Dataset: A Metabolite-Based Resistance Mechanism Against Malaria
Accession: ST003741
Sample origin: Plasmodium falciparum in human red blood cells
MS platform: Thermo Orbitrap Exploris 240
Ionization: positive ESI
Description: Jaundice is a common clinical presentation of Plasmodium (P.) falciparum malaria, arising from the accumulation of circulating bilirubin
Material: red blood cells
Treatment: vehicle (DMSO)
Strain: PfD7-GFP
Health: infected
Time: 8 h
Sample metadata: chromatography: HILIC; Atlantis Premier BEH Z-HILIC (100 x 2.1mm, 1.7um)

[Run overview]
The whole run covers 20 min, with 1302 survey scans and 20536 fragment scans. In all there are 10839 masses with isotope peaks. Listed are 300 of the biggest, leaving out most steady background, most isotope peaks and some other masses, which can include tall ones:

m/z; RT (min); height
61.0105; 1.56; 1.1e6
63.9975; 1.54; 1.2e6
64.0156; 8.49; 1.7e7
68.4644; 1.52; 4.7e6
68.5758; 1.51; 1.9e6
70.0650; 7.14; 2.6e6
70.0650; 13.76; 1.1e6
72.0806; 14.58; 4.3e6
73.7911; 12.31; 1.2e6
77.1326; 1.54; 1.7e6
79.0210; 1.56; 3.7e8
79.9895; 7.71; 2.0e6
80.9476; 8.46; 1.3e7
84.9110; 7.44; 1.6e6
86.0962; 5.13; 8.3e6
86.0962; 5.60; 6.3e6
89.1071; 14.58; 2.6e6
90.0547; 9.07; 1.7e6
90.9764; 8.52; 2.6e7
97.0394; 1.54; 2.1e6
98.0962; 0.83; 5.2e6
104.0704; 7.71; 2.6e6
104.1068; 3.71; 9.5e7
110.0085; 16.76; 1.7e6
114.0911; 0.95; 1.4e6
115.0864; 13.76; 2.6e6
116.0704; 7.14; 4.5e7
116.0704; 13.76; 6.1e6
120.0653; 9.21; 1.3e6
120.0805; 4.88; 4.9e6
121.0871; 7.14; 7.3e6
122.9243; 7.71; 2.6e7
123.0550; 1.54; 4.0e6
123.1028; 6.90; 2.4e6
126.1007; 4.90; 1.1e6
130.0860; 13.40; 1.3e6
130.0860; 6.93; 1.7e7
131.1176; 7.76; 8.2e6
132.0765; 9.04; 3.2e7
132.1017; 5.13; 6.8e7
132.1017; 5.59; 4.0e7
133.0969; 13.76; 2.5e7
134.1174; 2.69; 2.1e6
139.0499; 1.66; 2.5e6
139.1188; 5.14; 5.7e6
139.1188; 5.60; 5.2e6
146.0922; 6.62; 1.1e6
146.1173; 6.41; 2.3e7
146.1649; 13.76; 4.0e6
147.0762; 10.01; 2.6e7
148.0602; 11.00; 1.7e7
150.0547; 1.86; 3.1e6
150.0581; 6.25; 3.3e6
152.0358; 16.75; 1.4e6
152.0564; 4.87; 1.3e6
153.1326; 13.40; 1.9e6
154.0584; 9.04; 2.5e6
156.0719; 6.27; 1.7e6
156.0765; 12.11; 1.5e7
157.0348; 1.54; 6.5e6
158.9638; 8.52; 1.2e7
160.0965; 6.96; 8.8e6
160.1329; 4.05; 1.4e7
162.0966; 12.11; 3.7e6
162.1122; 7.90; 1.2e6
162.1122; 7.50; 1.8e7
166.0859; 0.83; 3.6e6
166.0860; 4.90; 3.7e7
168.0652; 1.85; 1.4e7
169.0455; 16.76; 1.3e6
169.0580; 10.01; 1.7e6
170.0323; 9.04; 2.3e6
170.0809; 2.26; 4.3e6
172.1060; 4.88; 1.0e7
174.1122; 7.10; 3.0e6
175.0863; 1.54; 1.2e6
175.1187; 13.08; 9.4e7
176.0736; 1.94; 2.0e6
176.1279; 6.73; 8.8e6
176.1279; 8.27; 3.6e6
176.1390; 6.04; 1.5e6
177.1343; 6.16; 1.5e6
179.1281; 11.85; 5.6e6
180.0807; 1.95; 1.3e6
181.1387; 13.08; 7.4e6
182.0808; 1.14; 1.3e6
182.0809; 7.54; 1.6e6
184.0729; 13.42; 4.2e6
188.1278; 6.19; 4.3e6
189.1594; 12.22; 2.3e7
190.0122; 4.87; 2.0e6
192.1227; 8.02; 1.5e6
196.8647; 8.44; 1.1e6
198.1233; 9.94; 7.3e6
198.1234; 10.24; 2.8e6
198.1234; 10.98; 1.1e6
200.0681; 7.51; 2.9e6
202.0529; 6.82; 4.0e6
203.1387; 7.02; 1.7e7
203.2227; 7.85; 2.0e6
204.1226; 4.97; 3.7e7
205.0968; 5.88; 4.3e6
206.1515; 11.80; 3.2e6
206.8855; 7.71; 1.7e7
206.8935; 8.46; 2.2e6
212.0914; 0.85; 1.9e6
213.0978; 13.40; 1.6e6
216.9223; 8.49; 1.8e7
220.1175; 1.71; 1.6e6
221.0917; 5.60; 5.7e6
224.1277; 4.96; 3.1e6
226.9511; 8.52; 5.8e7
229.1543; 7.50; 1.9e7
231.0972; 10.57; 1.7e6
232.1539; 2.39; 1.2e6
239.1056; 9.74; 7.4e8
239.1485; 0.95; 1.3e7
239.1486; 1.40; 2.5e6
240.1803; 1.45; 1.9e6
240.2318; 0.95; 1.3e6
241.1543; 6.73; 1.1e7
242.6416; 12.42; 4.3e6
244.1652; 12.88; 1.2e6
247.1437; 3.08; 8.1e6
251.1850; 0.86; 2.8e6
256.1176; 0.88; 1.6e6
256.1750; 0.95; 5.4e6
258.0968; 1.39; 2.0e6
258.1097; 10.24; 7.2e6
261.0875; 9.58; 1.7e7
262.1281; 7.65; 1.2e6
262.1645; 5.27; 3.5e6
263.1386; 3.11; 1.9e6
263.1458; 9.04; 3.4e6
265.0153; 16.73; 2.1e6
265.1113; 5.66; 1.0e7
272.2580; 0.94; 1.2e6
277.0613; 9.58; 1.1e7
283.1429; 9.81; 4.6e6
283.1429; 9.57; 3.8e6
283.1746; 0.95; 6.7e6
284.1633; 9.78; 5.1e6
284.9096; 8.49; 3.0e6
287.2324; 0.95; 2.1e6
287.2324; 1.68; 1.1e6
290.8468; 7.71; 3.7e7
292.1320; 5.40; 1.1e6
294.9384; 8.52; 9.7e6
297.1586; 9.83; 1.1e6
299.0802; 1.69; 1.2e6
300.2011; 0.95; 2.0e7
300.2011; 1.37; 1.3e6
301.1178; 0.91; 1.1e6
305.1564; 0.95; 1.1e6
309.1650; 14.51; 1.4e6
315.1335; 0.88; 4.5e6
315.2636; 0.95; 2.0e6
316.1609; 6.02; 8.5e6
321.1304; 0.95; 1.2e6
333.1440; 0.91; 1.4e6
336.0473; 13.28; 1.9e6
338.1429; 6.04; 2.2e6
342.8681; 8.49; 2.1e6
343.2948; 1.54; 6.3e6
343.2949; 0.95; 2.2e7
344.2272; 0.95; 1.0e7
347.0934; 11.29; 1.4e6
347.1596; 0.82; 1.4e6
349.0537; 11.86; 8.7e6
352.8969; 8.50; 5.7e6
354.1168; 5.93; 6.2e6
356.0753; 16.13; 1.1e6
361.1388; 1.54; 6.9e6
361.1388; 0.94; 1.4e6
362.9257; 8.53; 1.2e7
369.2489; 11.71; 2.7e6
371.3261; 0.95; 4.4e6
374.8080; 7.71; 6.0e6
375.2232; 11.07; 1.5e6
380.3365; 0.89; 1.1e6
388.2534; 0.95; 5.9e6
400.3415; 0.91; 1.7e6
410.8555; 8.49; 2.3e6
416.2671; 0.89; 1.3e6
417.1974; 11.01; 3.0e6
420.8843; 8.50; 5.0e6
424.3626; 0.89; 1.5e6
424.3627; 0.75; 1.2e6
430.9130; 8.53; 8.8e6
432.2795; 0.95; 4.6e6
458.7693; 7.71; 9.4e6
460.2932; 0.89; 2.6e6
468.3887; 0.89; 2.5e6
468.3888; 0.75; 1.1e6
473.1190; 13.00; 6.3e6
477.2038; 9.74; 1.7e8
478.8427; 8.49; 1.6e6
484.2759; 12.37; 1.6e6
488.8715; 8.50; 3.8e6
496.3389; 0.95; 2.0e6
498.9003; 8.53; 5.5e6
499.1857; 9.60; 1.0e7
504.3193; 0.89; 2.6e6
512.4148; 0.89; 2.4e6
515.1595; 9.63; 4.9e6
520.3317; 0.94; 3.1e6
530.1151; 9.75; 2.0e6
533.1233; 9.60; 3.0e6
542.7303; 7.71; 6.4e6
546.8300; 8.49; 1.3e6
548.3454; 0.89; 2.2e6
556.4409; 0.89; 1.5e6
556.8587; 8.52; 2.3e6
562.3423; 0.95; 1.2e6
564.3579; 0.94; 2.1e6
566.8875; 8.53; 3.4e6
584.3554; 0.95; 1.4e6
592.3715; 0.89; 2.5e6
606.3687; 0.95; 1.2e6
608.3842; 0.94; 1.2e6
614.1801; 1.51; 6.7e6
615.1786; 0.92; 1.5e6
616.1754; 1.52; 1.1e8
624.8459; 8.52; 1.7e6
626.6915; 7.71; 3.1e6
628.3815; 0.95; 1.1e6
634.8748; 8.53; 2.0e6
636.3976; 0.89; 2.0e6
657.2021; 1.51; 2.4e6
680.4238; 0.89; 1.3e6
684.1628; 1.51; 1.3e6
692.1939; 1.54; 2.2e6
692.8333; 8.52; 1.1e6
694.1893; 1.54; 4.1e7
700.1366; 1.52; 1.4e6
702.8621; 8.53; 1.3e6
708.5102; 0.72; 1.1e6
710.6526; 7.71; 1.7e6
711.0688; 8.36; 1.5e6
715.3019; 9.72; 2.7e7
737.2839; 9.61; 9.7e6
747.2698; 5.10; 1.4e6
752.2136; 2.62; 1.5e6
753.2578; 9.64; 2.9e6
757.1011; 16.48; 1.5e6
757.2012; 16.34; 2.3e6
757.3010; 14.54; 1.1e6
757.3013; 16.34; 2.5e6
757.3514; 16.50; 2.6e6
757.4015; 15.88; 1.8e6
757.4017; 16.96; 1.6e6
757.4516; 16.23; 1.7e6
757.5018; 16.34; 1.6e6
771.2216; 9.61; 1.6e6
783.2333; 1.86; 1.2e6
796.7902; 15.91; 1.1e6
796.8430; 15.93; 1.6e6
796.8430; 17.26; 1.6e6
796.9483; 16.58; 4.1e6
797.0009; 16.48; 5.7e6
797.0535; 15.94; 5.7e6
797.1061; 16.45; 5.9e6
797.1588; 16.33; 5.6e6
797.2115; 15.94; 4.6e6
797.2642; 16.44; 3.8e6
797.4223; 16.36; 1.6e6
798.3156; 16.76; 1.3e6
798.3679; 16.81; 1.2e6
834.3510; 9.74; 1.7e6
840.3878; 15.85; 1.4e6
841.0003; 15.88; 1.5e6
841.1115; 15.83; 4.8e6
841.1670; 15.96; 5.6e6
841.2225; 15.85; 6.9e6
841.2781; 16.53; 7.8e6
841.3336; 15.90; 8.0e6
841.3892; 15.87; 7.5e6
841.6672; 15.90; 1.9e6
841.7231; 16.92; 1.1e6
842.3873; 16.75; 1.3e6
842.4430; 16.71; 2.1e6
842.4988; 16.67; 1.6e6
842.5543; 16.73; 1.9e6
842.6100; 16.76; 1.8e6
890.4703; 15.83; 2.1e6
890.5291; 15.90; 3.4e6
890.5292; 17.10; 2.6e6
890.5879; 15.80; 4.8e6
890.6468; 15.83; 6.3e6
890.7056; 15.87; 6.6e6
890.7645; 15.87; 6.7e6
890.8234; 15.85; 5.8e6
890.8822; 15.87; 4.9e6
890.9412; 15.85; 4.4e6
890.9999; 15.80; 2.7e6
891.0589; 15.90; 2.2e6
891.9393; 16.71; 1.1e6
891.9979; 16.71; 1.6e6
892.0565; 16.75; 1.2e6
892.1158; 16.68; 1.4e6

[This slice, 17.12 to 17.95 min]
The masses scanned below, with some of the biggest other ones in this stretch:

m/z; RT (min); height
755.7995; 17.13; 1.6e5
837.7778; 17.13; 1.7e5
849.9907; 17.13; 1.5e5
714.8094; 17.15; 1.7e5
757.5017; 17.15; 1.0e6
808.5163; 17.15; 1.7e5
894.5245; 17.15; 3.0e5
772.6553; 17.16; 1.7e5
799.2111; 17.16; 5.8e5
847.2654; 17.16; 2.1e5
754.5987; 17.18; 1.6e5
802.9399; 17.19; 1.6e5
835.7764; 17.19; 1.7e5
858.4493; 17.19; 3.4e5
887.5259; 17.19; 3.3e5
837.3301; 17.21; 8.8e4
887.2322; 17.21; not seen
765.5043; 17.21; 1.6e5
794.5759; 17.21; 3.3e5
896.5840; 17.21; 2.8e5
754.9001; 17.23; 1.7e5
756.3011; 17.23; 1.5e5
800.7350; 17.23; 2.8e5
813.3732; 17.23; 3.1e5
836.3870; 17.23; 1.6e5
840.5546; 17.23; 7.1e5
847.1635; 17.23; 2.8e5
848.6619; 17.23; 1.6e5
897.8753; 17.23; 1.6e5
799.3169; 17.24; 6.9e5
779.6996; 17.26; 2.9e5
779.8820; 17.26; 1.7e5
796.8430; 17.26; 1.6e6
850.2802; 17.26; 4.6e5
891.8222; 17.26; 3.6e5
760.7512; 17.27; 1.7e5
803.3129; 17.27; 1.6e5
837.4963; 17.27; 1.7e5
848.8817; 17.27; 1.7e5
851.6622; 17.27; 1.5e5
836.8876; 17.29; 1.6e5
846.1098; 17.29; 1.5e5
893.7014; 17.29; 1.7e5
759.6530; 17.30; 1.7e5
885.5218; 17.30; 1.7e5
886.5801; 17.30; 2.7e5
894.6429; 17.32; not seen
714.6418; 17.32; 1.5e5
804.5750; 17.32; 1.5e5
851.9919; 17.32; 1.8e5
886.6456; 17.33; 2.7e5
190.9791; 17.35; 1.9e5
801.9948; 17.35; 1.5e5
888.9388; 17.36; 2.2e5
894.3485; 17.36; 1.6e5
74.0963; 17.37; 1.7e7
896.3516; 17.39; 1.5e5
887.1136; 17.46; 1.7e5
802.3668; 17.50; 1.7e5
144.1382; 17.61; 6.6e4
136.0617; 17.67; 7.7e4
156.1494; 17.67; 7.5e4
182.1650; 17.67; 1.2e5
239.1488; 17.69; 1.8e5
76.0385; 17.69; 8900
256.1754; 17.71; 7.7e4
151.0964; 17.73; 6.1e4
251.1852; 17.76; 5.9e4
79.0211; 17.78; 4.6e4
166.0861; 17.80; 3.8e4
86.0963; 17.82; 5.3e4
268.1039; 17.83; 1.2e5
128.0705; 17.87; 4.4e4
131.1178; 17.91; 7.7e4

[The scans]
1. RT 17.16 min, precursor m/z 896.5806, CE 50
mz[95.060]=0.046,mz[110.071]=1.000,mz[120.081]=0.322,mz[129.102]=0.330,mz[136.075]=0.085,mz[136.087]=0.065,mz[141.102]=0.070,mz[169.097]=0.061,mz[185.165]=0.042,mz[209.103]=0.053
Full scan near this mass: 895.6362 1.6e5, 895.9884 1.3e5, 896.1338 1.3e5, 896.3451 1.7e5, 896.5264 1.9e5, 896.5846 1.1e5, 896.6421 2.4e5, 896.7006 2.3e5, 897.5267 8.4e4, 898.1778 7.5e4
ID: By mass alone: 169.097 C8H13N2O2+, 141.102 C7H13N2O+, 136.075 C8H10NO+, 129.102 C6H13N2O+, 120.081 C8H10N+, 110.071 C5H8N3+. No formula scored well. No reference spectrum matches. The spectrum may be mixed.

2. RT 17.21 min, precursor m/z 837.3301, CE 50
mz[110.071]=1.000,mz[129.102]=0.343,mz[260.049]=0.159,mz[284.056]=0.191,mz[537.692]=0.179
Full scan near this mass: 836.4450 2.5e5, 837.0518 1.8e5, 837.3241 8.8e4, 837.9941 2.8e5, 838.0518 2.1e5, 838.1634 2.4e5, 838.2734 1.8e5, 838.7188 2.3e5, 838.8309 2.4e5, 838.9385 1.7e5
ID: By mass alone: 129.102 C6H13N2O+, 110.071 C5H8N3+. No formula scored well. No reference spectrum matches. The spectrum may be mixed.

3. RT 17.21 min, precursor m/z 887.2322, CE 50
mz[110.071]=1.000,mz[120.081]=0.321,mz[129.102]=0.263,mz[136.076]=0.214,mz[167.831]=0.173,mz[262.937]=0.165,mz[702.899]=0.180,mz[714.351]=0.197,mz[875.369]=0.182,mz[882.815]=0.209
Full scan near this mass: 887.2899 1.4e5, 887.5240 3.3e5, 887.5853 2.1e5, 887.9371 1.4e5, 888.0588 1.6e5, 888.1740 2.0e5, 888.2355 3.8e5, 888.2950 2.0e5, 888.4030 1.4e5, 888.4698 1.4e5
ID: By mass alone: 129.102 C6H13N2O+, 120.081 C8H10N+, 110.071 C5H8N3+. No formula scored well. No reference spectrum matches.

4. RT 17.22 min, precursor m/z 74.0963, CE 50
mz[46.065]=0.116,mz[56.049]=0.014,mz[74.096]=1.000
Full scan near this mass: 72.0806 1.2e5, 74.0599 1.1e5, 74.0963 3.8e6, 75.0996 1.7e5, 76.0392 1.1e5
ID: Ion formula C4H12N+; adduct and structure open. Class: Organonitrogen compounds.
Fragment ions:
  74.096 C4H12N+ precursor
  46.065 C2H8N+ (loss of C2H4)

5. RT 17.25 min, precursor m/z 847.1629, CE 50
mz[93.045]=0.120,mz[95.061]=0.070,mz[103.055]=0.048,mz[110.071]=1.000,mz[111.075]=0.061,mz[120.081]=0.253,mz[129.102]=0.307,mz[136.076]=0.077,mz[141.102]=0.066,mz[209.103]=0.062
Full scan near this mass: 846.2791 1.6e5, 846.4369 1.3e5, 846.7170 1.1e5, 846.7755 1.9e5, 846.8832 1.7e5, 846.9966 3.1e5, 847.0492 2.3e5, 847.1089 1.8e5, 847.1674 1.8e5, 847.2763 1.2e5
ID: By mass alone: 141.102 C7H13N2O+, 136.076 C8H10NO+, 129.102 C6H13N2O+, 120.081 C8H10N+, 110.071 C5H8N3+, 95.061 C5H7N2+, 93.045 C5H5N2+. No formula scored well. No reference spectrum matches. The spectrum may be mixed.

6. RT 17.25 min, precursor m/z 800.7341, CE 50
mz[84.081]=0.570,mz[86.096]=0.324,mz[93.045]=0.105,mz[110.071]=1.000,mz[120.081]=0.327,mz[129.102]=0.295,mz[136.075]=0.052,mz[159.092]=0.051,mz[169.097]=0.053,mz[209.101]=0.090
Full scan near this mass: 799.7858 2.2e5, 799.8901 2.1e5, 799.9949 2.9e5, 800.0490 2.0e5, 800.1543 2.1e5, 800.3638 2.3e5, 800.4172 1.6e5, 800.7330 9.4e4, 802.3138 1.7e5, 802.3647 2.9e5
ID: By mass alone: 169.097 C8H13N2O2+, 159.092 C10H11N2+, 136.075 C8H10NO+, 129.102 C6H13N2O+, 120.081 C8H10N+, 110.071 C5H8N3+, 93.045 C5H5N2+, 86.096 C5H12N+, 84.081 C5H10N+. No formula scored well. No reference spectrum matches. The spectrum may be mixed.

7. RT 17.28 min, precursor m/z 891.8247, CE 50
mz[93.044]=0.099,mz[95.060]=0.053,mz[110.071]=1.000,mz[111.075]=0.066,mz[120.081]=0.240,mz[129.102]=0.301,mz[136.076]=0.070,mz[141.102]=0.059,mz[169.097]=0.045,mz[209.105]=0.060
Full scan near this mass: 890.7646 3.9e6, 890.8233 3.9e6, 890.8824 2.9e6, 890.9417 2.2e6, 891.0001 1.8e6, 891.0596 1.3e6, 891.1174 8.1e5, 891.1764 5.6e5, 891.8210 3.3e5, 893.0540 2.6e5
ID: By mass alone: 141.102 C7H13N2O+, 136.076 C8H10NO+, 129.102 C6H13N2O+, 120.081 C8H10N+, 110.071 C5H8N3+, 95.060 C5H7N2+, 93.044 C5H5N2+. No formula scored well. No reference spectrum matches. The spectrum may be mixed.

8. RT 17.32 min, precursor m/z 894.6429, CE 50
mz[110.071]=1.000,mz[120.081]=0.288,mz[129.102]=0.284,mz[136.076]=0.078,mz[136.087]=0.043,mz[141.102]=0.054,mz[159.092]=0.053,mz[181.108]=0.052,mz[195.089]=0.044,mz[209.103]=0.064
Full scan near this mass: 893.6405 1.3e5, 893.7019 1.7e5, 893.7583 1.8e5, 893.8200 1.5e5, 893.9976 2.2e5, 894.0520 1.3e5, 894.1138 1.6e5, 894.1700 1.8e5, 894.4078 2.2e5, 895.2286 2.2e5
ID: By mass alone: 141.102 C7H13N2O+, 136.076 C8H10NO+, 129.102 C6H13N2O+, 120.081 C8H10N+, 110.071 C5H8N3+. No formula scored well. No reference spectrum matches. The spectrum may be mixed.

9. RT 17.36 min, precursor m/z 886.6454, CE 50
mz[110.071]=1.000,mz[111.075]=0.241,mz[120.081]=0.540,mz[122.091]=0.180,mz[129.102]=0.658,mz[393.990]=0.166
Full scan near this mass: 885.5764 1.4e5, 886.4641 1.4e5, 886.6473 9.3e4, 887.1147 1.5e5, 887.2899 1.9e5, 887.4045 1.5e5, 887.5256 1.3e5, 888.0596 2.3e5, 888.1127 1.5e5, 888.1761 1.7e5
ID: By mass alone: 129.102 C6H13N2O+, 120.081 C8H10N+, 110.071 C5H8N3+. No formula scored well. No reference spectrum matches. The spectrum may be mixed.

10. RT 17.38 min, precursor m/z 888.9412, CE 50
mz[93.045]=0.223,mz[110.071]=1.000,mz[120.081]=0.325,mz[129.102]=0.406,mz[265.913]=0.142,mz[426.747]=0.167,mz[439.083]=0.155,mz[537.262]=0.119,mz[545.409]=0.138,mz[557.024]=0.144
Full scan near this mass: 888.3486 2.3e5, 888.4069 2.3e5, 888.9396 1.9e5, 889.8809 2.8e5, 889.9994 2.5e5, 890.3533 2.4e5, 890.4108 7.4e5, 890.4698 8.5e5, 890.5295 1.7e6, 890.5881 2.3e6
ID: By mass alone: 129.102 C6H13N2O+, 120.081 C8H10N+, 110.071 C5H8N3+, 93.045 C5H5N2+. No formula scored well. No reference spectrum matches. The spectrum may be mixed.

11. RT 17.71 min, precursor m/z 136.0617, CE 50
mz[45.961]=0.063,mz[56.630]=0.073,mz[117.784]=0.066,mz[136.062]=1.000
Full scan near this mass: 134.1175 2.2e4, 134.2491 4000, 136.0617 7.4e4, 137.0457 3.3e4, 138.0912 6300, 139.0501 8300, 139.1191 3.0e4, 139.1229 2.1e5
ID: Ion formula C5H6N5+; adduct and structure open. This scan alone may not settle the call.

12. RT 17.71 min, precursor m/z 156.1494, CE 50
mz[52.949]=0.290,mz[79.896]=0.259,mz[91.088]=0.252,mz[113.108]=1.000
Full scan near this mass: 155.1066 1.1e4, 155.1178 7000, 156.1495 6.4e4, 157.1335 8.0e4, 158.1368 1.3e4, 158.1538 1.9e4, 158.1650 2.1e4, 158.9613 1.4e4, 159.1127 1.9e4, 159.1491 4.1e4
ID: Best ion formula, uncertain: C8H18N3+.
Fragment ions:
  113.108 C6H13N2+ (loss of C2H5N)

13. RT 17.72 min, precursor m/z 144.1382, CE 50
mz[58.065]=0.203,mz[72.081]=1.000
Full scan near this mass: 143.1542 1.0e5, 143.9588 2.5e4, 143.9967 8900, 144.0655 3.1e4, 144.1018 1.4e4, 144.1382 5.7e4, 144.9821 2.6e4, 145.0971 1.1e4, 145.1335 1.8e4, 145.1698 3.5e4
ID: Ion C8H18NO+, likely [M+H]+ of C8H17NO; structure open. The spectrum may be mixed.
Fragment ions:
  72.081 C4H10N+ (loss of C4H8O)
  58.065 C3H8N+ (loss of C5H10O)

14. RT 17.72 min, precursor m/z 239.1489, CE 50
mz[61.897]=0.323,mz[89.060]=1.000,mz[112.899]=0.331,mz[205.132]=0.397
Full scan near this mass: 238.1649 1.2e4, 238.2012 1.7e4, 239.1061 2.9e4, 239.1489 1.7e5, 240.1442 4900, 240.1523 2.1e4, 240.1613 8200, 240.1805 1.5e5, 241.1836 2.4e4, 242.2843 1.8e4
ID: Best ion formula, uncertain: C10H23O6+. This scan alone may not settle the call.

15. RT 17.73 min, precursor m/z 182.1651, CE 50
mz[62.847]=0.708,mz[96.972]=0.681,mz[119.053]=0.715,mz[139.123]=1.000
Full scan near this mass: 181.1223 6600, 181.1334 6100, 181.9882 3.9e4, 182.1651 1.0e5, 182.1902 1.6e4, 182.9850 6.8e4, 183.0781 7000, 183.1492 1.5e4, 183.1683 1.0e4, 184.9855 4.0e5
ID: Ion formula C10H20N3+; adduct and structure open. This scan alone may not settle the call. Some main peaks are unassigned, so the spectrum may be mixed.

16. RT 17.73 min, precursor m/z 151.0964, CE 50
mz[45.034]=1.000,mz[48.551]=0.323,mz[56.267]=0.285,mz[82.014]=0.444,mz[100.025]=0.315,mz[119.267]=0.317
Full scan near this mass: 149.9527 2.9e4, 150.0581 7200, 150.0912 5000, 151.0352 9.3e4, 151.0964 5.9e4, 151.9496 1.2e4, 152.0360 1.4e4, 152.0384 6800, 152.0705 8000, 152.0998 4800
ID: Tentatively Triethylene glycol, OCCOCCOCCO (C6H14O4, [M+H]+). Some main peaks are unassigned, so the spectrum may be mixed. The spectrum may be mixed.

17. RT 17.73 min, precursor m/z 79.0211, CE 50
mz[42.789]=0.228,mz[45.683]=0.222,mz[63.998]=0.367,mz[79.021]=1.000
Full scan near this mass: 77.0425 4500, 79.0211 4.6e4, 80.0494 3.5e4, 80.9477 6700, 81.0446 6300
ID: Ion formula C2H7OS+; adduct and structure open. This scan alone may not settle the call.

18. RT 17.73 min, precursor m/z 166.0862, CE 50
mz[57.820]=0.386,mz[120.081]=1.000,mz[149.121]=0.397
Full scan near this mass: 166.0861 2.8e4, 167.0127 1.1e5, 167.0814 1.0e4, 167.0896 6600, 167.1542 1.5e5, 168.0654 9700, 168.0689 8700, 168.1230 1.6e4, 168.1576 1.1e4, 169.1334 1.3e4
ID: Ion C9H12NO2+, likely [M+H]+ of C9H11NO2; structure open. This scan alone may not settle the call.
Chance of each structure for C9H11NO2 [M+H]+:
  Phenylalanine, NC(Cc1ccccc1)C(=O)O 0.13
  none of these 0.87
Fragment ions:
  120.081 C8H10N+ (loss of CH2O2)

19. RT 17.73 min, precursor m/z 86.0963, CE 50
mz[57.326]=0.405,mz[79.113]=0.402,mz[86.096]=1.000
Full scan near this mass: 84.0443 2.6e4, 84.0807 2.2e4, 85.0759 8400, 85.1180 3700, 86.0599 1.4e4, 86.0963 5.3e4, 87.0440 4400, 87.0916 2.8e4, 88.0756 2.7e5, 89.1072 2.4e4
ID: Ion formula C5H12N+; adduct and structure open. This scan alone may not settle the call.

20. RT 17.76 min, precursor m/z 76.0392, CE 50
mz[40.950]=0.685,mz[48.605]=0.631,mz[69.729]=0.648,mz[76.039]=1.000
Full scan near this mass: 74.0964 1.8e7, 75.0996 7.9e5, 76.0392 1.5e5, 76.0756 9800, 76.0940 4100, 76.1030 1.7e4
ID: Best ion formula, uncertain: C2H6NO2+. This scan alone may not settle the call. Some main peaks are unassigned, so the spectrum may be mixed.

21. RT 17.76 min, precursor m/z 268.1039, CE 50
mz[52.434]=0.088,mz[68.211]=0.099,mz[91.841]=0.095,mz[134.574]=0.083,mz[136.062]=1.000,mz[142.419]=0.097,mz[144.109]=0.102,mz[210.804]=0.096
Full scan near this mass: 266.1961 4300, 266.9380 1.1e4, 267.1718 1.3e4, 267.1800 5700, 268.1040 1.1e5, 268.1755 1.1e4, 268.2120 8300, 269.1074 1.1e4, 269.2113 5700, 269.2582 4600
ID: Best ion formula, uncertain: C10H14N5O4+.
Chance of each structure for C10H13N5O4 [M+H]+:
  2-(hydroxymethyl)-5-(2-imino-1H-purin-9-yl)oxolane-3,4-diol, N=c1nc2c(c[nH]1)ncn2C1OC(CO)C(O)C1O 0.14
  Adenosine, Nc1ncnc2c1ncn2C1OC(CO)C(O)C1O 0.04
  2-(6-aminopurin-9-yl)oxane-3,4,5-triol, Nc1ncnc2c1ncn2C1OCC(O)C(O)C1O 0.03
  none of these 0.79
Fragment ions:
  136.062 C5H6N5+

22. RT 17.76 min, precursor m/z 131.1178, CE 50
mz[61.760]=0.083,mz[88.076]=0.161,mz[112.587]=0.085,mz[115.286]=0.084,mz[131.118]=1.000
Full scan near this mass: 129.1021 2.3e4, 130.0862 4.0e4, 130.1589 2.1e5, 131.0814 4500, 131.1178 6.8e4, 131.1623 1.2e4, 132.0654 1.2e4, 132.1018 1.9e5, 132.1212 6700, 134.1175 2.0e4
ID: Ion formula C6H15N2O+; adduct and structure open. This scan alone may not settle the call.

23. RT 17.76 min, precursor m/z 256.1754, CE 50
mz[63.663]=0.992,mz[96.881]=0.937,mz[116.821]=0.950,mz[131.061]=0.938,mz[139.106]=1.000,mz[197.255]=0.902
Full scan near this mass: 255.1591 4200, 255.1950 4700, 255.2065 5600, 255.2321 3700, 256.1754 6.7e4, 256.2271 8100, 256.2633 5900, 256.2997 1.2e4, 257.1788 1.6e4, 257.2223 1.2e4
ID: Best ion formula, uncertain: C10H26NO6+. This ion alone may not settle the call. Some main peaks are unassigned, so the spectrum may be mixed.

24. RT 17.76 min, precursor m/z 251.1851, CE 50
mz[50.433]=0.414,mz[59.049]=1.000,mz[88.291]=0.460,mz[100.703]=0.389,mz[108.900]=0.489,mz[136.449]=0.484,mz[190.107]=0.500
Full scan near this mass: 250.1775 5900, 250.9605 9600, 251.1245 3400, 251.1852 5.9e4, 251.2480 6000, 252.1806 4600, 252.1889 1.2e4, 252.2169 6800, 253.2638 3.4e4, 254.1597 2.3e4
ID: Ion formula C12H27O5+; adduct and structure open. This scan alone may not settle the call. Some main peaks are unassigned, so the spectrum may be mixed.

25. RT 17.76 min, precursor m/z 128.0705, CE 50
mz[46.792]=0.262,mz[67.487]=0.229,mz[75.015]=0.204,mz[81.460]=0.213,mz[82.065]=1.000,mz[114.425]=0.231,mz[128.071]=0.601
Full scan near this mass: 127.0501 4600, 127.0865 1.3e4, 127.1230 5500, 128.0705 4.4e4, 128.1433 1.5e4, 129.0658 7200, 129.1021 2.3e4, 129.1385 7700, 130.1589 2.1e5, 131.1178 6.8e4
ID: Ion formula C6H10NO2+; adduct and structure open. This scan alone may not settle the call.

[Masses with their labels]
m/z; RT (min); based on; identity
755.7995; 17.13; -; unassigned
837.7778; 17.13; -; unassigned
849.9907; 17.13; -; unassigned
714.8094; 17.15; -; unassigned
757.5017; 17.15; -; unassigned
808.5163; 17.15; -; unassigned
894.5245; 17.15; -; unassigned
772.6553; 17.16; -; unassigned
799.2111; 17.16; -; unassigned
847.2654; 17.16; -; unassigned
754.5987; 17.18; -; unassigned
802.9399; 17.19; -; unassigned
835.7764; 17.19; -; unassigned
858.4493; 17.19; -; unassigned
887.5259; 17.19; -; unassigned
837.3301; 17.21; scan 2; unassigned
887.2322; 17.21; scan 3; unassigned
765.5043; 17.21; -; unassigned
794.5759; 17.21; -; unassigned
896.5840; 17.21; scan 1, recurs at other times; unassigned (perhaps background, or a peak's tail)
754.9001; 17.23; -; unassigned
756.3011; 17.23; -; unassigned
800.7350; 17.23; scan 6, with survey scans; probably an isotope peak of 799.7365
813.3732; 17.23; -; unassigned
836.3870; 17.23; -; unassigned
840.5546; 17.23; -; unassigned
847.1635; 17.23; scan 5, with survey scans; probably an isotope peak of 846.6615
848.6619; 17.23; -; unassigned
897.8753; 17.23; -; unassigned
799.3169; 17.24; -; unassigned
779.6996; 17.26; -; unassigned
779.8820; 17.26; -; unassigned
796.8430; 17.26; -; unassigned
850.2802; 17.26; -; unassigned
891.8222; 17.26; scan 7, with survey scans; probably an isotope peak of 889.8225
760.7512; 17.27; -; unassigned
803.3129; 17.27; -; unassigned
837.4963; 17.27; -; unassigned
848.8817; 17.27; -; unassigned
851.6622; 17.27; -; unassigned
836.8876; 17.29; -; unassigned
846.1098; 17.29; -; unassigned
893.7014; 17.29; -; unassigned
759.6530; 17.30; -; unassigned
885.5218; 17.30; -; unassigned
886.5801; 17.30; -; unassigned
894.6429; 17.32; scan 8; unassigned
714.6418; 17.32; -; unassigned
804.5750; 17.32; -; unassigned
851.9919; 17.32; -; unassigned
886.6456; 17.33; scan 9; unassigned
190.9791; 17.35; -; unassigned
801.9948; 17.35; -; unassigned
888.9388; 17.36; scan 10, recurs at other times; unassigned (perhaps background, or a peak's tail)
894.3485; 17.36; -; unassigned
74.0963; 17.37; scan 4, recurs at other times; C4H12N+ (perhaps background, or a peak's tail)
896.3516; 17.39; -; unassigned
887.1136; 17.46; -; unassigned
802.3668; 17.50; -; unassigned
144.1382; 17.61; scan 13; probably C8H17NO [M+H]+ (the spectrum may be mixed)
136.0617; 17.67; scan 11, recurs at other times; probably C5H6N5+ (perhaps background, or a peak's tail)
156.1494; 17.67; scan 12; tentatively C8H18N3+
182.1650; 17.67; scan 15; probably C10H20N3+ (the spectrum may be mixed)
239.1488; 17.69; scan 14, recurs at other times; tentatively C10H23O6+ (perhaps background, or a peak's tail)
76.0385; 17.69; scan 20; tentatively C2H6NO2+ (the spectrum may be mixed)
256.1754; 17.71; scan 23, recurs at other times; tentatively C10H26NO6+ (the spectrum may be mixed) (perhaps background, or a peak's tail)
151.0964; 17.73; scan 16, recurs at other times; tentatively Triethylene glycol, C6H14O4 [M+H]+ (the spectrum may be mixed), usually a lab contaminant (perhaps background, or a peak's tail)
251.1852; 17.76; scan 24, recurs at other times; probably C12H27O5+ (the spectrum may be mixed) (perhaps background, or a peak's tail)
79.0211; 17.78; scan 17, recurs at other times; probably C2H7OS+ (perhaps background, or a peak's tail)
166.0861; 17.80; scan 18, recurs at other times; probably C9H11NO2 [M+H]+ (perhaps background, or a peak's tail)
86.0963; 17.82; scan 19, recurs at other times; probably C5H12N+ (perhaps background, or a peak's tail)
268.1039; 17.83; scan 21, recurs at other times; tentatively C10H14N5O4+ (perhaps background, or a peak's tail)
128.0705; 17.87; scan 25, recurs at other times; probably C6H10NO2+ (perhaps background, or a peak's tail)
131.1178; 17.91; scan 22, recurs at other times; probably C6H15N2O+ (perhaps background, or a peak's tail)